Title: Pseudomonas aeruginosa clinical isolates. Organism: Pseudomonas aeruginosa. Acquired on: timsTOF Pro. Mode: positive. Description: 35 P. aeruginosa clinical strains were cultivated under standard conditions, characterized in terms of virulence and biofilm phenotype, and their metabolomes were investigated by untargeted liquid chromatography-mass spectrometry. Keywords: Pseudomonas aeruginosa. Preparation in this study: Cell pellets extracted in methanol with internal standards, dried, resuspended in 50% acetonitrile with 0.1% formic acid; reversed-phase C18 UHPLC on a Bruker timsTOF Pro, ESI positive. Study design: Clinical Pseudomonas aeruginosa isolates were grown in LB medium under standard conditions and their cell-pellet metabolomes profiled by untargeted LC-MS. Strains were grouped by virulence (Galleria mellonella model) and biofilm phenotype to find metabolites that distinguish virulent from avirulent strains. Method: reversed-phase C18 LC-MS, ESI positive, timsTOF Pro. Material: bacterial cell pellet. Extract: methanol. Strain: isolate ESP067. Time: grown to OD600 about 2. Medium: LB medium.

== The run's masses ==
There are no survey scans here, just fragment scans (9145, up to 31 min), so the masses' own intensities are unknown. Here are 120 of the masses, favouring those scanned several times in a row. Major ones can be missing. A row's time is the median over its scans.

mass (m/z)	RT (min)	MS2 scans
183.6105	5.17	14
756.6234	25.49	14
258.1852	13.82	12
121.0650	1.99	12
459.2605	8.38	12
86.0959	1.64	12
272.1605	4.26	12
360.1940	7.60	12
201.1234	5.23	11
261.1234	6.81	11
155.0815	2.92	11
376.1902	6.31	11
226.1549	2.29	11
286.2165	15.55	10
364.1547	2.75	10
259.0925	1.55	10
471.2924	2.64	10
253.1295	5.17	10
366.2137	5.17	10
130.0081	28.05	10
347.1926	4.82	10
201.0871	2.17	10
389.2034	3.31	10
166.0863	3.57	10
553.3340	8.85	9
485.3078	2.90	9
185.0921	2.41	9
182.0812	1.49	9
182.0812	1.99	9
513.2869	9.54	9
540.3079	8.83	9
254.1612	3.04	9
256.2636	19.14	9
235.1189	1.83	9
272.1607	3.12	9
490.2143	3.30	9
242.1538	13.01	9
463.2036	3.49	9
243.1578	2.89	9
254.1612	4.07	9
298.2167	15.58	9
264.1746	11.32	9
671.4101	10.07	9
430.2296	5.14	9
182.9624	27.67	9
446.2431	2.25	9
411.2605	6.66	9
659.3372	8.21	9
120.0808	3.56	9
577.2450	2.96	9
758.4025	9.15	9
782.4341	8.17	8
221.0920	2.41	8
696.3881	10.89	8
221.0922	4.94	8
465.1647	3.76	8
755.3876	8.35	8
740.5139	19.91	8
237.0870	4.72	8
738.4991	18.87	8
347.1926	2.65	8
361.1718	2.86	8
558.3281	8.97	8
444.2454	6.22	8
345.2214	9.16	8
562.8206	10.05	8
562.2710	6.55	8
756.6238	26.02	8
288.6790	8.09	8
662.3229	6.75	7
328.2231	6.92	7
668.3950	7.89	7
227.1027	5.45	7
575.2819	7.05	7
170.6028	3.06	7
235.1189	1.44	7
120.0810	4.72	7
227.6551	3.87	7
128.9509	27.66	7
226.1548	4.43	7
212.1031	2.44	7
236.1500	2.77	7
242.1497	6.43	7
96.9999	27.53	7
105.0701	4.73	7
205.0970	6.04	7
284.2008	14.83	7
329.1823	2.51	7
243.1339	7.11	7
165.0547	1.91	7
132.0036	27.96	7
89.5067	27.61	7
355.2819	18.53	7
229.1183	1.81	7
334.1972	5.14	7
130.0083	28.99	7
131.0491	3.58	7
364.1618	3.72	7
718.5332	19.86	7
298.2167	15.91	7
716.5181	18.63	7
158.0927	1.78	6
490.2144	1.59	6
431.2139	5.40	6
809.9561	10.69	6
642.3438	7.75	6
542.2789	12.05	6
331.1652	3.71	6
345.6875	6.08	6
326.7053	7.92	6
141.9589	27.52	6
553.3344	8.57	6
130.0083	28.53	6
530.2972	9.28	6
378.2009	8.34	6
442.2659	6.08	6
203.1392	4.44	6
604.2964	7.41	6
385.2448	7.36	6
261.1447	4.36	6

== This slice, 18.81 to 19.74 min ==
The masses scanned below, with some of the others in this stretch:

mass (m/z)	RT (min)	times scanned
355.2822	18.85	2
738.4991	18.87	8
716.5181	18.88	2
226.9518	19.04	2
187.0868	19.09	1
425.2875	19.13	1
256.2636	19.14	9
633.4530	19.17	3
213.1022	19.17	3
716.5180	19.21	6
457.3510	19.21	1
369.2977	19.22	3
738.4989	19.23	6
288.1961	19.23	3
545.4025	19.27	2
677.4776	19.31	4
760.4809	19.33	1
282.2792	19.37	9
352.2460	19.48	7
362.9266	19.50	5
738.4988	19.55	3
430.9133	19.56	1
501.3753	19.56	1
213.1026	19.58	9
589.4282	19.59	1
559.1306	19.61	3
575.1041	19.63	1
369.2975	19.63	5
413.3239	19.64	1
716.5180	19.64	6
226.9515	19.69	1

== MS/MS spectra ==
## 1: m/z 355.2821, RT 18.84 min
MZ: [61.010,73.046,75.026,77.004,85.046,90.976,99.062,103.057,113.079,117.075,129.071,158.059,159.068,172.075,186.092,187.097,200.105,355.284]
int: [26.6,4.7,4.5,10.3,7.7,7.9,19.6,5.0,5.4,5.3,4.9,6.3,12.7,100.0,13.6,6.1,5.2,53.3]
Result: Likely formula C24H35NO ([M+H]+, ion C24H36NO+). Estimated probability 0.83. Likely class: Quinolines and derivatives. What was isolated is the M+1 isotope of that ion.

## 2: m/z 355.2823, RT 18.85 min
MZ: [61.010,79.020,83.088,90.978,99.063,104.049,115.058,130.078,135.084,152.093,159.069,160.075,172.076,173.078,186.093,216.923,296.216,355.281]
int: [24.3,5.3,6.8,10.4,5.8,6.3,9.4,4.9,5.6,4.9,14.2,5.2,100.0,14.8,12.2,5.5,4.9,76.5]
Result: Likely formula C24H35NO ([M+H]+, ion C24H36NO+). Estimated probability 0.87. Likely class: Quinolines and derivatives. What was isolated is the M+1 isotope of that ion.

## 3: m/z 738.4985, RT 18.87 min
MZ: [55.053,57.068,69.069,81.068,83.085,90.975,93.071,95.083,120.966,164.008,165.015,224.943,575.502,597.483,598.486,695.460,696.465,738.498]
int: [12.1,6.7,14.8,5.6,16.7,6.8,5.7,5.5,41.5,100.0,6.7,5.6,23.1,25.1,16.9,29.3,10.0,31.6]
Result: Small ions: 83.085 C6H11+, 69.069 C5H9+.

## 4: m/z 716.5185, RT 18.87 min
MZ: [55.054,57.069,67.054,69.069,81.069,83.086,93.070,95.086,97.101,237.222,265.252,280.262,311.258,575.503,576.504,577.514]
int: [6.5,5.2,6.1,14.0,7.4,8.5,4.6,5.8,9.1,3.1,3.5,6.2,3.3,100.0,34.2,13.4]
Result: Composition C39H75NO8P+; not identified further. Estimated probability 1.00.
Peaks:
- 575.503 C37H67O4+ (C2H8NO4P lost)
- 97.101 C7H13+
- 95.086 C7H11+
- 93.070 C7H9+
- 83.086 C6H11+
- 81.069 C6H9+
- 67.054 C5H7+
- 57.069 C4H9+
- 55.054 C4H7+

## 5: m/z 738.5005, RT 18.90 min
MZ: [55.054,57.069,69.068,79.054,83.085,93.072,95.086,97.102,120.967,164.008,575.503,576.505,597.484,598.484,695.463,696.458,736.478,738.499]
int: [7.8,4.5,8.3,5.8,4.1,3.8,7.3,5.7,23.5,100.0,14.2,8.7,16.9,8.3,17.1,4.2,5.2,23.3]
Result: C39H74NNaO8P+ fits the precursor's mass; [M+Na]+ of C39H74NO8P. Structure not assigned.
Peaks:
- 738.499 C39H74NNaO8P+ precursor
- 696.458 C36H68NNaO8P+ (C3H6 lost)
- 695.463 C37H69NaO8P+ (C2H5N lost)
- 598.484 C38H64NO4+
- 597.484 C37H66NaO4+ (C2H8NO4P lost)
- 164.008 C2H8NNaO4P+
- 97.102 C7H13+
- 95.086 C7H11+
- 83.085 C6H11+
- 79.054 C6H7+
- 57.069 C4H9+
- 55.054 C4H7+

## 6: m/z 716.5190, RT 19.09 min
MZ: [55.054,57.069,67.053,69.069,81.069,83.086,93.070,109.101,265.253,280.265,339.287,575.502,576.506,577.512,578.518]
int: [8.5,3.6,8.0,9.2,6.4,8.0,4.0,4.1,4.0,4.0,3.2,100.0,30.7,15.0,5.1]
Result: [M+H]+ of PE 34:2, C39H74NO8P (rule-based lipid annotation). Sum composition; the individual chains are not resolved.
Peaks:
- 575.502 C37H67O4+ (C2H8NO4P lost)
- 109.101 C8H13+
- 83.086 C6H11+
- 81.069 C6H9+
- 69.069 C5H9+
- 67.053 C5H7+
- 55.054 C4H7+

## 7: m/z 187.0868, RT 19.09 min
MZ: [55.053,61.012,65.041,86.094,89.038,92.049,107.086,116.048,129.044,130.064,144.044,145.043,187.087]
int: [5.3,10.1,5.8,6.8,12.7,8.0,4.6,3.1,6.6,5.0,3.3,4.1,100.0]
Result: Likely formula C11H10N2O ([M+H]+, ion C11H11N2O+). Estimated probability 0.94.
Peaks:
- 187.087 C11H11N2O+ precursor
- 144.044 C9H6NO+ (C2H5N lost)
- 130.064 C9H8N+ (C2H3NO lost)
- 129.044 C8H5N2+ (C3H6O lost)
- 92.049 C6H6N+ (C5H5NO lost)
- 89.038 C7H5+ (C4H6N2O lost)
- 55.053 C4H7+ (C7H4N2O lost)
Possible structures for C11H10N2O [M+H]+ (probability):
- 2-(2-benzofuranyl)-4,5-dihydro-1H-imidazole, c1ccc2oc(C3=NCCN3)cc2c1 (38%)
- 4-indazol-1-ylbut-3-en-2-one, CC(=O)C=Cn1ncc2ccccc21 (6%)
- 2-(pyrrol-1-ylamino)cyclohepta-2,4,6-trien-1-one, O=c1cccccc1Nn1cccc1 (6%)
- not listed (50%)

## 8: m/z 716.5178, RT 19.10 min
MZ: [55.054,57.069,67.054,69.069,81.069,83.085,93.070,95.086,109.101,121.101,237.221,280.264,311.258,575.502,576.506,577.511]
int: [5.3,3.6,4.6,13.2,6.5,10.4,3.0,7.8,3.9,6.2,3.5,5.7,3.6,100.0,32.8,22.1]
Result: Composition C39H75NO8P+; not identified further. Estimated probability 1.00.
Peaks:
- 575.502 C37H67O4+ (C2H8NO4P lost)
- 280.264 C18H34NO+
- 121.101 C9H13+
- 95.086 C7H11+
- 83.085 C6H11+
- 81.069 C6H9+
- 69.069 C5H9+
- 67.054 C5H7+
- 55.054 C4H7+

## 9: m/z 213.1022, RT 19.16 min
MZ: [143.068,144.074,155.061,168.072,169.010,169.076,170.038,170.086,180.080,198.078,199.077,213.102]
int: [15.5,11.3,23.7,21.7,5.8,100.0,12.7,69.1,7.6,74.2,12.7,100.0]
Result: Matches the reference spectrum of Harmine. Formula C13H12N2O, ion [M+H]+, structure COc1ccc2c(c1)[nH]c1c(C)nccc12. A positional isomer or stereoisomer could give the same spectrum. Compound class: Harmala alkaloids.
Peaks:
- 213.102 C13H13N2O+ precursor
- 198.078 C12H10N2O+•
- 169.076 C11H9N2+ (C2H4O lost)
- 155.061 C10H7N2+ (C3H6O lost)

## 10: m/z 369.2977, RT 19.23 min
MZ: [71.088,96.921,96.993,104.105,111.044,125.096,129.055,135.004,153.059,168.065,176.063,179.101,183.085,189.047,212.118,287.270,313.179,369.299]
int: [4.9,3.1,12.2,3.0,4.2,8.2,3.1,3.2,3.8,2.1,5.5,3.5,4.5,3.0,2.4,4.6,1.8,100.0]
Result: Small ions: 168.065 C8H10NO3+, 129.055 C6H9O3+, 125.096 C8H13O+, 111.044 C6H7O2+.

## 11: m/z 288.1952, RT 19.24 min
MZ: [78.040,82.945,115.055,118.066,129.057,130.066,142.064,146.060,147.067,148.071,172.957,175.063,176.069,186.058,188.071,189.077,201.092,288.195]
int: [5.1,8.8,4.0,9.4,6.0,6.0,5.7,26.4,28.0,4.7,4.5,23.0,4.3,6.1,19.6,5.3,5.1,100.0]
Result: Composition C18H26NO2+; not identified further. Estimated probability 1.00. Likely class: Quinolines and derivatives.
Peaks:
- 288.195 C18H26NO2+ precursor
- 201.092 C13H13O2+ (C5H13N lost)
- 188.071 C11H10NO2+ (C7H16 lost)
- 175.063 C10H9NO2+•
- 147.067 C9H9NO+•
- 146.060 C9H8NO+ (C9H18O lost)
- 142.064 C10H8N+ (C8H18O2 lost)
- 129.057 C9H7N+•
- 118.066 C8H8N+ (C10H18O2 lost)
- 115.055 C9H7+ (C9H19NO2 lost)

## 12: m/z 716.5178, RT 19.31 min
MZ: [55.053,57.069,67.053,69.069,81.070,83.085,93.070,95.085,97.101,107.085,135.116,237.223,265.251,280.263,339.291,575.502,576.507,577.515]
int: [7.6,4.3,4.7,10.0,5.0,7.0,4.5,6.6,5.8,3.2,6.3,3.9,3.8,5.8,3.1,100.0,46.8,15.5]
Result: Composition C39H75NO8P+; not identified further. Estimated probability 1.00.
Peaks:
- 575.502 C37H67O4+ (C2H8NO4P lost)
- 280.263 C18H34NO+
- 135.116 C10H15+
- 97.101 C7H13+
- 95.085 C7H11+
- 93.070 C7H9+
- 83.085 C6H11+
- 81.070 C6H9+
- 69.069 C5H9+
- 57.069 C4H9+
- 55.053 C4H7+

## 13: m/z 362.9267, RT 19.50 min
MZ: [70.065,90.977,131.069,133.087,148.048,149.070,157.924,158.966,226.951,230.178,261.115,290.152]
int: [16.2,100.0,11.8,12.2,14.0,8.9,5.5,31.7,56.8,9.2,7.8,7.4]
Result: Likely salt cluster ion. Estimated probability 0.97.

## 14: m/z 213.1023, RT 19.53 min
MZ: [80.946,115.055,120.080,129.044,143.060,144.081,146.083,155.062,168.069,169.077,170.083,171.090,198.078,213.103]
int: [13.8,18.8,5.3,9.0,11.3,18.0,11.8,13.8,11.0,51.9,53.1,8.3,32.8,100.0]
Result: Likely Harmine, COc1ccc2c(c1)[nH]c1c(C)nccc12 (C13H12N2O, [M+H]+). Estimated probability 0.84. Likely class: Harmala alkaloids.
Peaks:
- 213.103 C13H13N2O+ precursor
- 198.078 C12H10N2O+•
- 170.083 C11H10N2+•
- 169.077 C11H9N2+ (C2H4O lost)
- 144.081 C10H10N+ (C3H3NO lost)
- 143.060 C9H7N2+ (C4H6O lost)
- 129.044 C8H5N2+ (C5H8O lost)
Possible structures for C13H12N2O [M+H]+ (probability):
- Harmine, COc1ccc2c(c1)[nH]c1c(C)nccc12 (84%)
- not listed (16%)

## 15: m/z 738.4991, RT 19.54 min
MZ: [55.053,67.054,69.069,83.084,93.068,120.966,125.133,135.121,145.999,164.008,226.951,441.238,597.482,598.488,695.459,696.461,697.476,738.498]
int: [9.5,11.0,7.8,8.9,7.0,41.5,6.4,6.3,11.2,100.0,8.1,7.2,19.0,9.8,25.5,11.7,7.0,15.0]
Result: Mass differences fit C2H8NO4P to 597.482. Small ions: 125.133 C9H17+, 67.054 C5H7+.

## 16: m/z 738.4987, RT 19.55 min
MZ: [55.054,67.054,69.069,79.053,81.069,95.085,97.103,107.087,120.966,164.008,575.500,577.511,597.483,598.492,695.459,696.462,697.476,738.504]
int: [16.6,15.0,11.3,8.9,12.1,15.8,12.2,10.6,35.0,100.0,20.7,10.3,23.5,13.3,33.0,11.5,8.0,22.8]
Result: Small ions: 95.085 C7H11+, 81.069 C6H9+, 67.054 C5H7+, 55.054 C4H7+.

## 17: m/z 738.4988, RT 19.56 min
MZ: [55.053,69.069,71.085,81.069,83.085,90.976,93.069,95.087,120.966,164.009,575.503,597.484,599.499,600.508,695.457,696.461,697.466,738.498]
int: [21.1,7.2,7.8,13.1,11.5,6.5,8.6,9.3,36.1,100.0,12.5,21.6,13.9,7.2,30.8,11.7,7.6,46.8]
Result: Small ions: 83.085 C6H11+.

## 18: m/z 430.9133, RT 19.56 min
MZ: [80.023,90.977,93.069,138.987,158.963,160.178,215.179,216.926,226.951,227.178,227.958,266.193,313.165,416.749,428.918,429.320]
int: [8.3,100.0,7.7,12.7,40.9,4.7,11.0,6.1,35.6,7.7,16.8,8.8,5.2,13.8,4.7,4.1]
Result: Likely salt cluster ion. Estimated probability 0.80.

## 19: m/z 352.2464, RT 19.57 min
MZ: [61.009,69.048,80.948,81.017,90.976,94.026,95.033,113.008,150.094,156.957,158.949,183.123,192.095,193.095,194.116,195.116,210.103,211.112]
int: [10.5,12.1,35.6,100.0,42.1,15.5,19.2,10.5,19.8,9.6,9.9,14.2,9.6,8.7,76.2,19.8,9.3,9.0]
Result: Likely formula C18H35NO4 ([M+Na]+, ion C18H35NNaO4+). This scan alone may not settle the call. Estimated probability 0.72.
Peaks:
- 194.116 C9H17NNaO2+ (C9H18O2 lost)
- 95.033 C2H7O4+
- 94.026 C3H5NNaO+
Possible structures for C18H35NO4 [M+Na]+ (probability):
- CCCCCCCCC1OOC(CCCCCCCC(N)=O)O1 (in silico) (14%)
- not listed (86%)

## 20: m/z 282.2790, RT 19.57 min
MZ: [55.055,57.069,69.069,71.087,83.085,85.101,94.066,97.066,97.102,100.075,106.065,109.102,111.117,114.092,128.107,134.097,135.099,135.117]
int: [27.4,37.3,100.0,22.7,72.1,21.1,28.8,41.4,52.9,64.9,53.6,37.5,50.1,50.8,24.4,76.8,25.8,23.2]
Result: A weak lead: FA 18:1 amide, C18H35NO, [M+H]+. Estimated probability 0.51.
Peaks:
- 135.117 C10H15+
- 128.107 C7H14NO+ (C11H22 lost)
- 114.092 C6H12NO+ (C12H24 lost)
- 111.117 C8H15+ (C10H21NO lost)
- 109.102 C8H13+ (C10H23NO lost)
- 100.075 C5H10NO+ (C13H26 lost)
- 97.102 C7H13+ (C11H23NO lost)
- 97.066 C6H9O+ (C12H27N lost)
- 94.066 C6H8N+
- 85.101 C6H13+ (C12H23NO lost)
- 83.085 C6H11+ (C12H25NO lost)
- 69.069 C5H9+
- 57.069 C4H9+
- 55.055 C4H7+

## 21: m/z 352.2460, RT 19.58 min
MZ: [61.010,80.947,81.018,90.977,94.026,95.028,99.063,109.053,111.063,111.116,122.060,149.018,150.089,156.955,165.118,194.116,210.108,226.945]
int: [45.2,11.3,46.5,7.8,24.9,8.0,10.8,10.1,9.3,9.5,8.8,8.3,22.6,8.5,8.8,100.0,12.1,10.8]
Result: Best ion formula, uncertain: C18H35NNaO4+. Estimated probability 0.62.
Peaks:
- 194.116 C9H17NNaO2+ (C9H18O2 lost)
- 150.089 C7H13NNaO+
- 122.060 C7H8NO+
- 111.116 C8H15+
- 109.053 C6H7NO+•
- 94.026 C3H5NNaO+
Possible structures for C18H35NO4 [M+Na]+ (probability):
- CCCCCCCCC1OOC(CCCCCCCC(N)=O)O1 (in silico) (14%)
- not listed (86%)

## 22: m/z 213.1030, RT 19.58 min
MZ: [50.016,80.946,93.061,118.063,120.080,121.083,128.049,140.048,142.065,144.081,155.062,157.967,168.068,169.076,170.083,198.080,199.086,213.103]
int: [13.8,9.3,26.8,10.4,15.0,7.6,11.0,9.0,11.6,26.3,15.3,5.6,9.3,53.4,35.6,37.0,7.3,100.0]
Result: Likely Harmine, COc1ccc2c(c1)[nH]c1c(C)nccc12 (C13H12N2O, [M+H]+). Estimated probability 0.83.
Peaks:
- 213.103 C13H13N2O+ precursor
- 170.083 C11H10N2+•
- 169.076 C11H9N2+ (C2H4O lost)
- 168.068 C11H8N2+•
- 144.081 C10H10N+ (C3H3NO lost)
- 142.065 C10H8N+ (C3H5NO lost)
- 128.049 C9H6N+ (C4H7NO lost)
- 120.080 C8H10N+ (C5H3NO lost)
- 50.016 C4H2+•
Possible structures for C13H12N2O [M+H]+ (probability):
- Harmine, COc1ccc2c(c1)[nH]c1c(C)nccc12 (83%)
- not listed (17%)

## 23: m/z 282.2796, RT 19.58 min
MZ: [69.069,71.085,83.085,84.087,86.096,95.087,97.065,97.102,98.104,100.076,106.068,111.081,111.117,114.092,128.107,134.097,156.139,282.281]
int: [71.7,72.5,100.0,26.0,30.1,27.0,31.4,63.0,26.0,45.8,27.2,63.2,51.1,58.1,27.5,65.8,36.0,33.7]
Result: Likely formula C18H35NO ([M+H]+, ion C18H36NO+). Estimated probability 0.84.
Peaks:
- 282.281 C18H36NO+ precursor
- 156.139 C9H18NO+ (C9H18 lost)
- 128.107 C7H14NO+ (C11H22 lost)
- 114.092 C6H12NO+ (C12H24 lost)
- 111.117 C8H15+ (C10H21NO lost)
- 111.081 C7H11O+ (C11H25N lost)
- 100.076 C5H10NO+ (C13H26 lost)
- 97.102 C7H13+ (C11H23NO lost)
- 97.065 C6H9O+ (C12H27N lost)
- 86.096 C5H12N+ (C13H24O lost)
- 83.085 C6H11+ (C12H25NO lost)
- 71.085 C5H11+
- 69.069 C5H9+

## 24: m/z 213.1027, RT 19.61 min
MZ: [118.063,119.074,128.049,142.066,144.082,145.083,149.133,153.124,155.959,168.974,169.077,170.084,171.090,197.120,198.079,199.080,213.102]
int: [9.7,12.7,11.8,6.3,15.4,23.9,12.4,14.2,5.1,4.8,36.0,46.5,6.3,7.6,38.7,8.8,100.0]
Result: Likely formula C13H12N2O ([M+H]+, ion C13H13N2O+). This scan alone may not settle the call. Estimated probability 0.88.
Peaks:
- 213.102 C13H13N2O+ precursor
- 198.079 C12H10N2O+•
- 170.084 C11H10N2+•
- 169.077 C11H9N2+ (C2H4O lost)
- 144.082 C10H10N+ (C3H3NO lost)
- 128.049 C9H6N+ (C4H7NO lost)
- 119.074 C8H9N+•
Possible structures for C13H12N2O [M+H]+ (probability):
- Harmine, COc1ccc2c(c1)[nH]c1c(C)nccc12 (39%)
- 6-Methoxyharman, COc1ccc2[nH]c3c(C)nccc3c2c1 (12%)
- not listed (49%)

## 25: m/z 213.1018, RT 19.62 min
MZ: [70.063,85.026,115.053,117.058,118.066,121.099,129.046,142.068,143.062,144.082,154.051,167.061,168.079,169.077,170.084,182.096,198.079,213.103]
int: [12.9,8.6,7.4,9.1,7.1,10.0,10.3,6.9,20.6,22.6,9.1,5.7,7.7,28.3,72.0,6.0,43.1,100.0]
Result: Likely formula C13H12N2O ([M+H]+, ion C13H13N2O+). Estimated probability 0.94.
Peaks:
- 213.103 C13H13N2O+ precursor
- 198.079 C12H10N2O+•
- 170.084 C11H10N2+•
- 169.077 C11H9N2+ (C2H4O lost)
- 167.061 C11H7N2+ (C2H6O lost)
- 129.046 C8H5N2+ (C5H8O lost)
- 118.066 C8H8N+ (C5H5NO lost)
- 117.058 C8H7N+•
Possible structures for C13H12N2O [M+H]+ (probability):
- Harmine, COc1ccc2c(c1)[nH]c1c(C)nccc12 (43%)
- 6-Methoxyharman, COc1ccc2[nH]c3c(C)nccc3c2c1 (14%)
- not listed (43%)

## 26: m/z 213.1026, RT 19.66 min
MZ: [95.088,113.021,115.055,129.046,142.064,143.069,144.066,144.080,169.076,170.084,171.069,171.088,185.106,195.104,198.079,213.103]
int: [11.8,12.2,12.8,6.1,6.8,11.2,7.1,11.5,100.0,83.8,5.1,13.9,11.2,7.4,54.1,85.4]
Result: Likely Harmine, COc1ccc2c(c1)[nH]c1c(C)nccc12 (C13H12N2O, [M+H]+). Estimated probability 0.85. Likely class: Harmala alkaloids.
Peaks:
- 213.103 C13H13N2O+ precursor
- 198.079 C12H10N2O+•
- 170.084 C11H10N2+•
- 169.076 C11H9N2+ (C2H4O lost)
- 144.080 C10H10N+ (C3H3NO lost)
- 142.064 C10H8N+ (C3H5NO lost)
Possible structures for C13H12N2O [M+H]+ (probability):
- Harmine, COc1ccc2c(c1)[nH]c1c(C)nccc12 (85%)
- not listed (15%)

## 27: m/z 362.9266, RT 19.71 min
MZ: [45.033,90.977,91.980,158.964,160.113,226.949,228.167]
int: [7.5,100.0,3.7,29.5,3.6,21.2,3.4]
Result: Likely salt cluster ion. Estimated probability 0.80.

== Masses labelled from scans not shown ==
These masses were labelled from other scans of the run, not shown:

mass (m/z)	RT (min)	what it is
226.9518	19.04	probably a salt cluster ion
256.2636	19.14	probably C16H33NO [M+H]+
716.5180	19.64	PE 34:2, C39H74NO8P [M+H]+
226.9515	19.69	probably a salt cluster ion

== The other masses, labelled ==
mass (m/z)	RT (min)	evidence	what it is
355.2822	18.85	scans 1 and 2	perhaps an isotope peak of C24H36NO+
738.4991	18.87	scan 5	probably C39H74NO8P [M+Na]+
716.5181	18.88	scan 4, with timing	probably [M+H]+ of the molecule that gives 738.4991 (C39H74NO8P)
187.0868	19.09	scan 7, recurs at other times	probably C11H10N2O [M+H]+ (perhaps background, or a peak's tail)
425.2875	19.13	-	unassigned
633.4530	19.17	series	probably an ethoxylated polymer, in a series with steps of C2H4O
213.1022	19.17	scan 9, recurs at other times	putatively Harmine, C13H12N2O [M+H]+ (perhaps background, or a peak's tail)
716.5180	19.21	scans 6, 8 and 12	PE 34:2, C39H74NO8P [M+H]+
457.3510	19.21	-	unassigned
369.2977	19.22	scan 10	unassigned
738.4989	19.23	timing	probably [M+Na]+ of the molecule that gives 716.5180 (PE 34:2)
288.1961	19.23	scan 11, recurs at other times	C18H26NO2+ (perhaps background, or a peak's tail)
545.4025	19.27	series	probably an ethoxylated polymer, in a series with steps of C2H4O
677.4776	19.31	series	probably an ethoxylated polymer, in a series with steps of C2H4O
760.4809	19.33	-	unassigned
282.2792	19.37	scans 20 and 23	tentatively FA 18:1 amide, C18H35NO [M+H]+, usually a lab contaminant
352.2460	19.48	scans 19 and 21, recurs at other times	probably C18H35NO4 [M+Na]+ (perhaps background, or a peak's tail)
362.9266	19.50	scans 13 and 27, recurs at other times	probably a salt cluster ion (perhaps background, or a peak's tail)
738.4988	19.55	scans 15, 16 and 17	unassigned
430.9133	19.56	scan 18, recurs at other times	probably a salt cluster ion (perhaps background, or a peak's tail)
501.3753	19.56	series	probably an ethoxylated polymer, in a series with steps of C2H4O
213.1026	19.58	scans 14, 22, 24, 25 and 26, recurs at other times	likely Harmine, C13H12N2O [M+H]+ (perhaps background, or a peak's tail)
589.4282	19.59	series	probably an ethoxylated polymer, in a series with steps of C2H4O
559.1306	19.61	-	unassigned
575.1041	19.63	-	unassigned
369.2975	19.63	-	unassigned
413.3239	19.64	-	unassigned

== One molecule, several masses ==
- At 18.87 min, 2 masses probably come from one molecule, C39H74NO8P: 738.4991 [M+Na]+ and 716.5181 [M+H]+.
- At 19.21 min, 2 masses probably come from one molecule, PE 34:2 (C39H74NO8P): 716.5180 [M+H]+ and 738.4989 [M+Na]+.